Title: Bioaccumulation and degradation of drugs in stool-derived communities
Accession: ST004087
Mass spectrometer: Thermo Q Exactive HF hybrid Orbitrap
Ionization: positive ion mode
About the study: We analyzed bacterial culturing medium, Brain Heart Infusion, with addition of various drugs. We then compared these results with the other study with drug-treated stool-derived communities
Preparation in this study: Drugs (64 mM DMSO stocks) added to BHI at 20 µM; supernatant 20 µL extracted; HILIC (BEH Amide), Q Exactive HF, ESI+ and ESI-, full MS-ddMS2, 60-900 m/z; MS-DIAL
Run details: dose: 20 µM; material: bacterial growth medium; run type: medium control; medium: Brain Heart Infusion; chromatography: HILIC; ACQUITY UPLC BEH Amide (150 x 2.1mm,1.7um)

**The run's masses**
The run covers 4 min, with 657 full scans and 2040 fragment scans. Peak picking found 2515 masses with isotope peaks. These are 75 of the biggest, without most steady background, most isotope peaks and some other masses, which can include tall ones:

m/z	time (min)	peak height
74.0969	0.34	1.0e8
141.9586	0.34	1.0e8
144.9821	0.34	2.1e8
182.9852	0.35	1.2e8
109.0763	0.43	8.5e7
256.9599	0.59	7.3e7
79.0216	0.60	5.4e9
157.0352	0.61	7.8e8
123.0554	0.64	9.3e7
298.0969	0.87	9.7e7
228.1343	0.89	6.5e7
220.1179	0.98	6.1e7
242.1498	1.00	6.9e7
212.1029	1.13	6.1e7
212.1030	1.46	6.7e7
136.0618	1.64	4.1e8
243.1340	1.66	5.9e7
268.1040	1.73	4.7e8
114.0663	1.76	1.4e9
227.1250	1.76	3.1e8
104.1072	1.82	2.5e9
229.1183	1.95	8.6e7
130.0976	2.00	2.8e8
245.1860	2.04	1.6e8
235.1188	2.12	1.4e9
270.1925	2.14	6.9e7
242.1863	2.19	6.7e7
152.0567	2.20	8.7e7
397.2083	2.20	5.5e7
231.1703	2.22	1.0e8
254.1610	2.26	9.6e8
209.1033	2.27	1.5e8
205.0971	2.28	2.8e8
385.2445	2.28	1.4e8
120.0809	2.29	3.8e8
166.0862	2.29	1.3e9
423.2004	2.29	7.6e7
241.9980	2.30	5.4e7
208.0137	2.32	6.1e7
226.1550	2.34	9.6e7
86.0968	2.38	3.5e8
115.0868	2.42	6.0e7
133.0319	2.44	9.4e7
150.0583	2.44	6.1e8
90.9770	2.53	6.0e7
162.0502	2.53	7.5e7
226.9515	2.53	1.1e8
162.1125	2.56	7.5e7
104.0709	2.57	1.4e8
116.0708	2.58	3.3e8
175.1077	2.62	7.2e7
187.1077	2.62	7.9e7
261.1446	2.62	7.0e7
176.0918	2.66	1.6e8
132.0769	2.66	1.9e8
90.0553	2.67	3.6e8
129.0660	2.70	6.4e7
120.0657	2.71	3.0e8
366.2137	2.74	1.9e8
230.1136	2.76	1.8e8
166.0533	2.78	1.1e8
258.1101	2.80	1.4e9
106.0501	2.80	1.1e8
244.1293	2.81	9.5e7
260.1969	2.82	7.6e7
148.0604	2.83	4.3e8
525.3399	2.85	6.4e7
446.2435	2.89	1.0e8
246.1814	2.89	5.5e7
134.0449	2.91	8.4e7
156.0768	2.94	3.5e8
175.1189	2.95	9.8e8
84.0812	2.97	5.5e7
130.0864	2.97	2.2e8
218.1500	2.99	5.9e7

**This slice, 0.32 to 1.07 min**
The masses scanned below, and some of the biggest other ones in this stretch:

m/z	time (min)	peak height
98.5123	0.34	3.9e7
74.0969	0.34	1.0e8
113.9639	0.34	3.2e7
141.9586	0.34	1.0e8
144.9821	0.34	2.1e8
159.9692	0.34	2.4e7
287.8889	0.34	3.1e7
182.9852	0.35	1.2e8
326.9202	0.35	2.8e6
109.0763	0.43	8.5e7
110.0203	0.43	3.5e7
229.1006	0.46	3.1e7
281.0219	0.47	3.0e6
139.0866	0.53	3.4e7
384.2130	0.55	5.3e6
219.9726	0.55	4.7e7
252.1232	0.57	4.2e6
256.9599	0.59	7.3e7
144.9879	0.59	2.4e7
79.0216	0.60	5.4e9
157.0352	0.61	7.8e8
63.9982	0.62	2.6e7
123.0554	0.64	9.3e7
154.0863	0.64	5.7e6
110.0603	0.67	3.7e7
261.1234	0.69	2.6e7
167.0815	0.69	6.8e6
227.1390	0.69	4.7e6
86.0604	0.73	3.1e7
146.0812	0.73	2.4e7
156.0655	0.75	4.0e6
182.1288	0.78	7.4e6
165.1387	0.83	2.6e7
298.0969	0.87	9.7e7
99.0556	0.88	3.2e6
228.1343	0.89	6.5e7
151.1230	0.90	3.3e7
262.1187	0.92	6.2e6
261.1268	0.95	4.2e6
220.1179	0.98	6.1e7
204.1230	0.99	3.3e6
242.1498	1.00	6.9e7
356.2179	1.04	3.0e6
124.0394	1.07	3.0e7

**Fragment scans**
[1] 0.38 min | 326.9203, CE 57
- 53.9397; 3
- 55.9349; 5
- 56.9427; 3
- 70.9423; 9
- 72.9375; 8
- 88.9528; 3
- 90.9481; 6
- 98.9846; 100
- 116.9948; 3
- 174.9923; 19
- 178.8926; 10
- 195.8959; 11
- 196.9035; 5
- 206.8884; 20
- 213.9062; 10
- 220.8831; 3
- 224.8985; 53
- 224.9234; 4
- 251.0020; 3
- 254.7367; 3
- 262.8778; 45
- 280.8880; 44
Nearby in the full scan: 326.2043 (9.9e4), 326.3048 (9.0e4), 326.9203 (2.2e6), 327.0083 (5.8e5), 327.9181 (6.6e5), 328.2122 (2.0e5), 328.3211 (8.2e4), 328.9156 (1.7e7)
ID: Likely inorganic or metal-containing ion. Confidence 0.80.

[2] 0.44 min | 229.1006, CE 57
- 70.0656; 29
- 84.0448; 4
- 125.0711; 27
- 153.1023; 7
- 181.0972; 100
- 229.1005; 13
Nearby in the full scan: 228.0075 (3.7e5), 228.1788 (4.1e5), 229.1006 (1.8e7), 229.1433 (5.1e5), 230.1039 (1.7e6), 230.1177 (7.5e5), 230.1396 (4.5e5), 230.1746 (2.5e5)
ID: The ion is C10H17N2O2S+. Confidence 1.00.
Peak assignments: 229.1005: precursor; 181.0972: C9H13N2O2+ loss of CH4S; 153.1023: C8H13N2O+ loss of C2H4OS; 125.0711: C6H9N2O+; 84.0448: C4H6NO+; 70.0656: C4H8N+

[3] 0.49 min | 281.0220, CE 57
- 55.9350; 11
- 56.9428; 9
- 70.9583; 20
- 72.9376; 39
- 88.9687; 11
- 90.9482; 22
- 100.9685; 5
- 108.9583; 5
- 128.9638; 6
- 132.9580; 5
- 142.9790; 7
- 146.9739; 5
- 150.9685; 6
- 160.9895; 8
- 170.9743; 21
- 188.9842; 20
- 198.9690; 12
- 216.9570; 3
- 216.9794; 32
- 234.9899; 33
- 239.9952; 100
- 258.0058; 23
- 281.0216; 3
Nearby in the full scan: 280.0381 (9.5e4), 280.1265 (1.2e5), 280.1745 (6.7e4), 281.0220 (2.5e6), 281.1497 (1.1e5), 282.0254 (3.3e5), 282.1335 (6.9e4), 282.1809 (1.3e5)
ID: Likely inorganic or metal-containing ion. Confidence 0.80.

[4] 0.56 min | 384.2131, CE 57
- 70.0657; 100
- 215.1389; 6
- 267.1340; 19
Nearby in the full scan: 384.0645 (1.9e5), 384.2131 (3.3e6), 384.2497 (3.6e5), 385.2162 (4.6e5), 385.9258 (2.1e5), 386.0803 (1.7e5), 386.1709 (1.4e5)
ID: Likely formula C18H29N3O6 ([M+H]+, ion C18H30N3O6+). Confidence 0.97.
Peak assignments: 267.1340: C13H19N2O4+; 215.1389: C10H19N2O3+; 70.0657: C4H8N+

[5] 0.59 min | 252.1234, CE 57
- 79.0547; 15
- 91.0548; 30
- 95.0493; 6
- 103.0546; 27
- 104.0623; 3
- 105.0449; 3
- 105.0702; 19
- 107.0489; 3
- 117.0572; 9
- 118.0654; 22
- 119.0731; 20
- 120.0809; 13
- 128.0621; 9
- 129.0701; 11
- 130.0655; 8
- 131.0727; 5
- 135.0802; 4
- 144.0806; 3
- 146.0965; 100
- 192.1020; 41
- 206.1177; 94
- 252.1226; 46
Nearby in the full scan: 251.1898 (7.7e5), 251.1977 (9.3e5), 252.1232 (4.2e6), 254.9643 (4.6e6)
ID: Likely formula C13H17NO4 ([M+H]+, ion C13H18NO4+). Confidence 0.95.
Peak assignments: 252.1226: precursor; 206.1177: C12H16NO2+ loss of CH2O2; 192.1020: C11H14NO2+ loss of C2H4O2; 146.0965: C10H12N+; 130.0655: C9H8N+; 129.0701: C10H9+; 120.0809: C8H10N+; 119.0731: C8H9N+•; 118.0654: C8H8N+; 105.0702: C8H9+; 103.0546: C8H7+; 95.0493: C6H7O+; 91.0548: C7H7+; 79.0547: C6H7+
Candidates for C13H17NO4 [M+H]+, with the chance of each: 10% COC(=O)C(C)NC(Cc1ccccc1)C(=O)O (in silico); 8% 1-methyl hydrogen 3-phenyl-2(s),2'(s)-iminodipropionate, COC(=O)C(Cc1ccccc1)NC(C)C(=O)O; 4% CC(CC(=O)O)NC(Cc1ccccc1)C(=O)O (in silico); 78% not listed

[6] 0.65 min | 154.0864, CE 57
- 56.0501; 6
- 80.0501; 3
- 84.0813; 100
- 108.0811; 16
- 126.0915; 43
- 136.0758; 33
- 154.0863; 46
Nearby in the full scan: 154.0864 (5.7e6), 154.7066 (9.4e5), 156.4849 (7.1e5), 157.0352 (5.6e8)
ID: Likely formula C8H11NO2 ([M+H]+, ion C8H12NO2+). Confidence 0.73.
Peak assignments: 154.0863: precursor; 136.0758: C8H10NO+ loss of H2O; 126.0915: C7H12NO+ loss of CO; 108.0811: C7H10N+ loss of CH2O2; 84.0813: C5H10N+ loss of C3H2O2; 56.0501: C3H6N+ loss of C5H6O2

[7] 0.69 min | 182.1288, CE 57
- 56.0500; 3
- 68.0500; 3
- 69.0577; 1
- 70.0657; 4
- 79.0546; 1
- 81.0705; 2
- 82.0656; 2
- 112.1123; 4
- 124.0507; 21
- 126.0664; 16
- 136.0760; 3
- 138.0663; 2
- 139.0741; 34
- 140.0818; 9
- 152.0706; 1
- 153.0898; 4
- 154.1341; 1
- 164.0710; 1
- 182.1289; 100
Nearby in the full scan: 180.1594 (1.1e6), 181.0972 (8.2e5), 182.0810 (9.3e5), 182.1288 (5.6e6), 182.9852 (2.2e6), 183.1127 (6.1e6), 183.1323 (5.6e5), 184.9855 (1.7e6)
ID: Likely formula C9H15N3O ([M+H]+, ion C9H16N3O+). Confidence 0.88.
Peak assignments: 182.1289: precursor; 153.0898: C7H11N3O+•; 140.0818: C6H10N3O+ loss of C3H6; 139.0741: C6H9N3O+•; 138.0663: C6H8N3O+ loss of C3H8; 136.0760: C8H10NO+ loss of CH6N2; 126.0664: C5H8N3O+ loss of C4H8; 124.0507: C5H6N3O+ loss of C4H10; 112.1123: C7H14N+ loss of C2H2N2O; 82.0656: C5H8N+; 81.0705: C6H9+; 70.0657: C4H8N+; 68.0500: C4H6N+; 56.0500: C3H6N+

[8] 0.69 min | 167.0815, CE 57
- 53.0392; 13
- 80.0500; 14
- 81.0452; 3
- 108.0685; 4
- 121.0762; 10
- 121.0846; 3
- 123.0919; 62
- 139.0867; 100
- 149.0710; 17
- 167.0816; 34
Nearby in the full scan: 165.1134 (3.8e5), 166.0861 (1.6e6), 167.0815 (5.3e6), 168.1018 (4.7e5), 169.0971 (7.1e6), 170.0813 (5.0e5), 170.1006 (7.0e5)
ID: Likely formula C8H10N2O2 ([M+H]+, ion C8H11N2O2+). Confidence 1.00. Likely class: Diazines.
Peak assignments: 167.0816: precursor; 149.0710: C8H9N2O+ loss of H2O; 139.0867: C7H11N2O+ loss of CO; 123.0919: C7H11N2+ loss of CO2; 121.0762: C7H9N2+ loss of CH2O2; 80.0500: C5H6N+ loss of C3H5NO2; 53.0392: C4H5+
Candidates for C8H10N2O2 [M+H]+, with the chance of each: 37% Cc1nc(C)c(C(=O)O)nc1C; 4% 2-(2,5-dimethylpyrimidin-4-yl)acetic acid, Cc1ncc(C)c(CC(=O)O)n1; 4% 2-(3,6-dimethylpyrazin-2-yl)acetic acid, Cc1cnc(C)c(CC(=O)O)n1; 55% not listed

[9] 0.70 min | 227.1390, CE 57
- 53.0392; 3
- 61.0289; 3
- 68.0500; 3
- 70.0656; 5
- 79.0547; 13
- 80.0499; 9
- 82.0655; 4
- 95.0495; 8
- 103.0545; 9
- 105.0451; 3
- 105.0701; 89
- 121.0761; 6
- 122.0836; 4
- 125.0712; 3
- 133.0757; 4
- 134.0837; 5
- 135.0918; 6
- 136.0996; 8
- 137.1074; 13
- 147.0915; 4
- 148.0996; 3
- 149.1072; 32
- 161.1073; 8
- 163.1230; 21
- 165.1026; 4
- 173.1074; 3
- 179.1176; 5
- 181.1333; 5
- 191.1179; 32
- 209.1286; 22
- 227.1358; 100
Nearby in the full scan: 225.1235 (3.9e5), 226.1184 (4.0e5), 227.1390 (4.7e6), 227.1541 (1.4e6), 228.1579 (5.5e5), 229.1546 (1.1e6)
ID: Neutral losses: H2O to 209.1286, 2 H2O to 191.1179, CH2O2 + H2O to 163.1230. Fragments with one fitting formula: 163.1230 C10H15N2+, 161.1073 C10H13N2+, 137.1074 C8H13N2+, 135.0918 C8H11N2+, 121.0761 C7H9N2+, 105.0701 C8H9+, 103.0545 C8H7+, 95.0495 C6H7O+, 80.0499 C5H6N+, 79.0547 C6H7+, 70.0656 C4H8N+.

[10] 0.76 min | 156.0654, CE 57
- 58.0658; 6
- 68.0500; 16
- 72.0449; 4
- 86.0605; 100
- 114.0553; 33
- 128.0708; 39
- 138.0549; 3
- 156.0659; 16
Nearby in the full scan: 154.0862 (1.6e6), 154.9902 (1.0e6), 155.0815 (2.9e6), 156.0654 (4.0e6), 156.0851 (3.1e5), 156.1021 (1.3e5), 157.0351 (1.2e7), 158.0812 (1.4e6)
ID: The ion is C7H10NO3+. Confidence 1.00.
Peak assignments: 156.0659: precursor; 128.0708: C6H10NO2+ loss of CO; 114.0553: C5H8NO2+ loss of C2H2O; 86.0605: C4H8NO+ loss of C3H2O2; 72.0449: C3H6NO+ loss of C4H4O2; 68.0500: C4H6N+ loss of C3H4O3; 58.0658: C3H8N+ loss of C4H2O3

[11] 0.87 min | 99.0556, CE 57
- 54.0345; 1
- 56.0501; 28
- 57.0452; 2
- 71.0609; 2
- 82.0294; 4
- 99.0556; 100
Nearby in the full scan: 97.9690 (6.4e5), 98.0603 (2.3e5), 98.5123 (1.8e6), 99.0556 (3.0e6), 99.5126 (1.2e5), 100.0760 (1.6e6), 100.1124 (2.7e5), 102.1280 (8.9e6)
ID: Likely formula C4H6N2O ([M+H]+, ion C4H7N2O+). Confidence 0.98.
Peak assignments: 99.0556: precursor; 82.0294: C4H4NO+ loss of NH3; 71.0609: C3H7N2+ loss of CO; 57.0452: C2H5N2+ loss of C2H2O; 56.0501: C3H6N+ loss of HNCO
Candidates for C4H6N2O [M+H]+, with the chance of each: 16% 4-iminopyrrolidin-2-one, N=C1CNC(=O)C1; 5% 3-methyl-1,4-dihydropyrazol-5-one, CC1=NNC(=O)C1; 3% 4-methylideneimidazolidin-2-one, C=C1CNC(=O)N1; 76% not listed

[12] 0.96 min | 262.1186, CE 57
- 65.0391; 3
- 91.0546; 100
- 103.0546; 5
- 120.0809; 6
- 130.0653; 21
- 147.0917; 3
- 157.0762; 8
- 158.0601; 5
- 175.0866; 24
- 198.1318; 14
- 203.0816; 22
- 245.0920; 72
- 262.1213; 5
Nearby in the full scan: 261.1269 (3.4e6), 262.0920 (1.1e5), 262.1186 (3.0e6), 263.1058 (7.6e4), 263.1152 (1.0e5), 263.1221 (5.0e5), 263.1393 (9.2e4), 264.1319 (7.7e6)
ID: Likely formula C13H15N3O3 ([M+H]+, ion C13H16N3O3+). Confidence 0.86.
Peak assignments: 262.1213: precursor; 245.0920: C13H13N2O3+ loss of NH3; 203.0816: C11H11N2O2+ loss of C2H5NO; 175.0866: C10H11N2O+ loss of C3H5NO2; 158.0601: C10H8NO+; 157.0762: C10H9N2+; 130.0653: C9H8N+; 120.0809: C8H10N+; 103.0546: C8H7+; 91.0546: C7H7+
Candidates for C13H15N3O3 [M+H]+, with the chance of each: 21% 2-[(2S,5S)-5-benzyl-3,6-dioxopiperazin-2-yl]acetamide, NC(=O)CC1NC(=O)C(Cc2ccccc2)NC1=O (in silico); 79% not listed

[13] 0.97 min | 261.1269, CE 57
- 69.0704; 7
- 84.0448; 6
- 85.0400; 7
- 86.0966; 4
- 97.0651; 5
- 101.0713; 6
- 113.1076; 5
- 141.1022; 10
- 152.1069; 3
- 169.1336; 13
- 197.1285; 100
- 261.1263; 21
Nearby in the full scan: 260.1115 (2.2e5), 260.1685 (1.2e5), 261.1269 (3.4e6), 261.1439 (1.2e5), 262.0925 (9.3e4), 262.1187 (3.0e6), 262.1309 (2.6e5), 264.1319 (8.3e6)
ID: Likely formula C11H20N2O3S ([M+H]+, ion C11H21N2O3S+). Confidence 0.99.
Peak assignments: 261.1263: precursor; 197.1285: C10H17N2O2+ loss of CH4OS; 169.1336: C9H17N2O+ loss of C2H4O2S; 141.1022: C7H13N2O+; 113.1076: C6H13N2+; 101.0713: C4H9N2O+; 97.0651: C6H9O+; 86.0966: C5H12N+; 85.0400: C3H5N2O+; 84.0448: C4H6NO+; 69.0704: C5H9+

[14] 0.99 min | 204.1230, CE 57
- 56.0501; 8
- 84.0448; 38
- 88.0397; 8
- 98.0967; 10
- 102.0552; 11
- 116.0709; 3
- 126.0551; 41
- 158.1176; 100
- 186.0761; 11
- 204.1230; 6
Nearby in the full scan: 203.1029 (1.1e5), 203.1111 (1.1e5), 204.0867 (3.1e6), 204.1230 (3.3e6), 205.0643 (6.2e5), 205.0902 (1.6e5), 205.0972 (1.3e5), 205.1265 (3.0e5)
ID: The ion is C9H18NO4+. Confidence 1.00.
Peak assignments: 204.1230: precursor; 158.1176: C8H16NO2+ loss of CH2O2; 126.0551: C6H8NO2+; 102.0552: C4H8NO2+; 98.0967: C6H12N+; 88.0397: C3H6NO2+; 84.0448: C4H6NO+; 56.0501: C3H6N+

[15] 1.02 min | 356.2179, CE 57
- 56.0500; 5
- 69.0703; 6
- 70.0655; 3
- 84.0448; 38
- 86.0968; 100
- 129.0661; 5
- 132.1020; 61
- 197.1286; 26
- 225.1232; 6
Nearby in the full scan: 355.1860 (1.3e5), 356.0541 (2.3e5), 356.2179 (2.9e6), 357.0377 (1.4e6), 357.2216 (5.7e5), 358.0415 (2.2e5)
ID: The ion is C17H30N3O5+. Confidence 1.00.
Peak assignments: 225.1232: C11H17N2O3+; 197.1286: C10H17N2O2+; 132.1020: C6H14NO2+; 129.0661: C5H9N2O2+; 86.0968: C5H12N+; 84.0448: C4H6NO+; 69.0703: C5H9+; 56.0500: C3H6N+

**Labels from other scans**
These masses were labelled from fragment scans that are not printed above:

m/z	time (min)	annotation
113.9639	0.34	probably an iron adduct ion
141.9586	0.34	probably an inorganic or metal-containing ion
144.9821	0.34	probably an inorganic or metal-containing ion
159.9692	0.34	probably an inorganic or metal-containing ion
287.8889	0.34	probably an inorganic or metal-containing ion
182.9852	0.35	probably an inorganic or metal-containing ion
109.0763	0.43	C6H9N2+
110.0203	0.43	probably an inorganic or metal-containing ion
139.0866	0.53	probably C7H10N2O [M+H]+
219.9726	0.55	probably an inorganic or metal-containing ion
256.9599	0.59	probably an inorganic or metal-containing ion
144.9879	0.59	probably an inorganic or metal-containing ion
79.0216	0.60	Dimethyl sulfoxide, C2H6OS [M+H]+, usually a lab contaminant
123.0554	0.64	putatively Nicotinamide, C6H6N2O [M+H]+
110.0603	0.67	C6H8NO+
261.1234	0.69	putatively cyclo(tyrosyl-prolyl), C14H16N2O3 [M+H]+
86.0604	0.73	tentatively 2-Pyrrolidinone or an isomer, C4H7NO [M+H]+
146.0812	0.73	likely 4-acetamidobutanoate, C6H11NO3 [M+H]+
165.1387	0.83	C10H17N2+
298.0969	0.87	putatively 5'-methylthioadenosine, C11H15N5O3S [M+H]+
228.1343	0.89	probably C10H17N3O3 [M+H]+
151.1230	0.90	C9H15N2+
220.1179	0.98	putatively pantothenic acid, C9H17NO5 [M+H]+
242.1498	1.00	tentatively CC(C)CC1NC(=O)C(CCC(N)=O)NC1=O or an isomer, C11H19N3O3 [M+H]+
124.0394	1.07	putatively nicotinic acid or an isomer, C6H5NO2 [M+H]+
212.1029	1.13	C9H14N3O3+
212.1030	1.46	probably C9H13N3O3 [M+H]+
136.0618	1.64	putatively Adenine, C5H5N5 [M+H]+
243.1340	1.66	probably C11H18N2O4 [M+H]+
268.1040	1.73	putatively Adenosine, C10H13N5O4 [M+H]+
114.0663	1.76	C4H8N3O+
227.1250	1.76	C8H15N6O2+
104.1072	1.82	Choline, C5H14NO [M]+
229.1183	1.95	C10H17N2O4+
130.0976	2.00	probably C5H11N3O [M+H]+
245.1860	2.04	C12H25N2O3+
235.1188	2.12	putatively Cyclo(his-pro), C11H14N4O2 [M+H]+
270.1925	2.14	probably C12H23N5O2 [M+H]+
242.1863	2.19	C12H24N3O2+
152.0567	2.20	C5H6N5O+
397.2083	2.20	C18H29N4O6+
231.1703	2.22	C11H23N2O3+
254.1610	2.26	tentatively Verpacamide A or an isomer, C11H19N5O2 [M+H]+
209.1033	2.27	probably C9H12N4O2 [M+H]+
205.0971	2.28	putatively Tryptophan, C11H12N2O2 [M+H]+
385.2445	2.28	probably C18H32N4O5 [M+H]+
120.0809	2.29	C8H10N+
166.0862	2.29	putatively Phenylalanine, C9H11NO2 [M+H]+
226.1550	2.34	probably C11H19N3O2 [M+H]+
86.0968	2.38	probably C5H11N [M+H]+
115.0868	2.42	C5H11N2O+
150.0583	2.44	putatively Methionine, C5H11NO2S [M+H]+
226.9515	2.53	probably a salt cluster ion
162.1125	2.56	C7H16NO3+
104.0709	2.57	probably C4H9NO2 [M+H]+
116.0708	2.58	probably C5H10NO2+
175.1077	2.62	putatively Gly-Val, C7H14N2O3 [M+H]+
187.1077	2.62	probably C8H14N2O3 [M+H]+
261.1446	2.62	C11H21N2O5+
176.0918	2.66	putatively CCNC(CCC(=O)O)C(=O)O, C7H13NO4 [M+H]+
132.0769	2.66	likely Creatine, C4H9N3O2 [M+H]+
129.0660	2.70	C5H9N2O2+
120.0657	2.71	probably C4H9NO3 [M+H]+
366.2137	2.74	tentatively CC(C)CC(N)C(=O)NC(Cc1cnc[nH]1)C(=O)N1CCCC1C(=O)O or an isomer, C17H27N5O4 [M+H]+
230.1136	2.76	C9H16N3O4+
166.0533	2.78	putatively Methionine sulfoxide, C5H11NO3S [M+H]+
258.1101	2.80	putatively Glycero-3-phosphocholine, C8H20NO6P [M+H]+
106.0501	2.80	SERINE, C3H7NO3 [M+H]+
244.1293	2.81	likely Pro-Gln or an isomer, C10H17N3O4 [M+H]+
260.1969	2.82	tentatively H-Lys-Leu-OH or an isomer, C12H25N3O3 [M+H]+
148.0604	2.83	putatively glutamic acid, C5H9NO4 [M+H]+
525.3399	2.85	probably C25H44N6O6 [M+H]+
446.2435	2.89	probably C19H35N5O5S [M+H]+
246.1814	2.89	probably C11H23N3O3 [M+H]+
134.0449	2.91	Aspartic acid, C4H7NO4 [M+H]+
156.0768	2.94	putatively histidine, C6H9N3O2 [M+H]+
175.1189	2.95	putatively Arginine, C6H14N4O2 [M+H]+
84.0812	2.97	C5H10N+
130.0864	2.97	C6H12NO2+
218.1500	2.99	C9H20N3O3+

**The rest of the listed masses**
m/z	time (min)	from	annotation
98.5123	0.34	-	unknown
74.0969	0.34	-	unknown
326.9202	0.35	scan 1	probably an inorganic or metal-containing ion
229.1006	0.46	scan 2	C10H17N2O2S+
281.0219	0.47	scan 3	probably an inorganic or metal-containing ion
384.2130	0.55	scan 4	probably C18H29N3O6 [M+H]+
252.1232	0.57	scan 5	probably C13H17NO4 [M+H]+
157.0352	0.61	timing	probably [2M+H]+ of the molecule that gives 79.0216 (Dimethyl sulfoxide), usually a lab contaminant
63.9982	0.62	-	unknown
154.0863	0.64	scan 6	probably C8H11NO2 [M+H]+
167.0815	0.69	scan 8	probably C8H10N2O2 [M+H]+
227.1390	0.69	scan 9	unknown
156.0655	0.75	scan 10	C7H10NO3+
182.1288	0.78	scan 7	probably C9H15N3O [M+H]+
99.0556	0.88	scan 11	probably C4H6N2O [M+H]+
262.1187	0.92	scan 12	probably C13H15N3O3 [M+H]+
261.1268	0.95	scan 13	probably C11H20N2O3S [M+H]+
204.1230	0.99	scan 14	C9H18NO4+
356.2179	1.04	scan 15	C17H30N3O5+
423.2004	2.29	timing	probably [M+K]+ of the molecule that gives 385.2445 (C18H32N4O5)
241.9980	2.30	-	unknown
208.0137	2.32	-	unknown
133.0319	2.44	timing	probably [M+H-NH3]+ of the molecule that gives 150.0583 (putatively Methionine)
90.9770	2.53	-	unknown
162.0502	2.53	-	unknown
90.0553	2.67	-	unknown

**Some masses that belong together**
- At 0.60 min, 2 masses probably come from one molecule, Dimethyl sulfoxide (C2H6OS), usually a lab contaminant: 79.0216 [M+H]+ and 157.0352 [2M+H]+.
- At 2.28 min, 2 masses probably come from one molecule, C18H32N4O5: 385.2445 [M+H]+ and 423.2004 [M+K]+.
- At 2.44 min, 2 masses probably come from one molecule, putatively Methionine (C5H11NO2S): 150.0583 [M+H]+ and 133.0319 [M+H-NH3]+.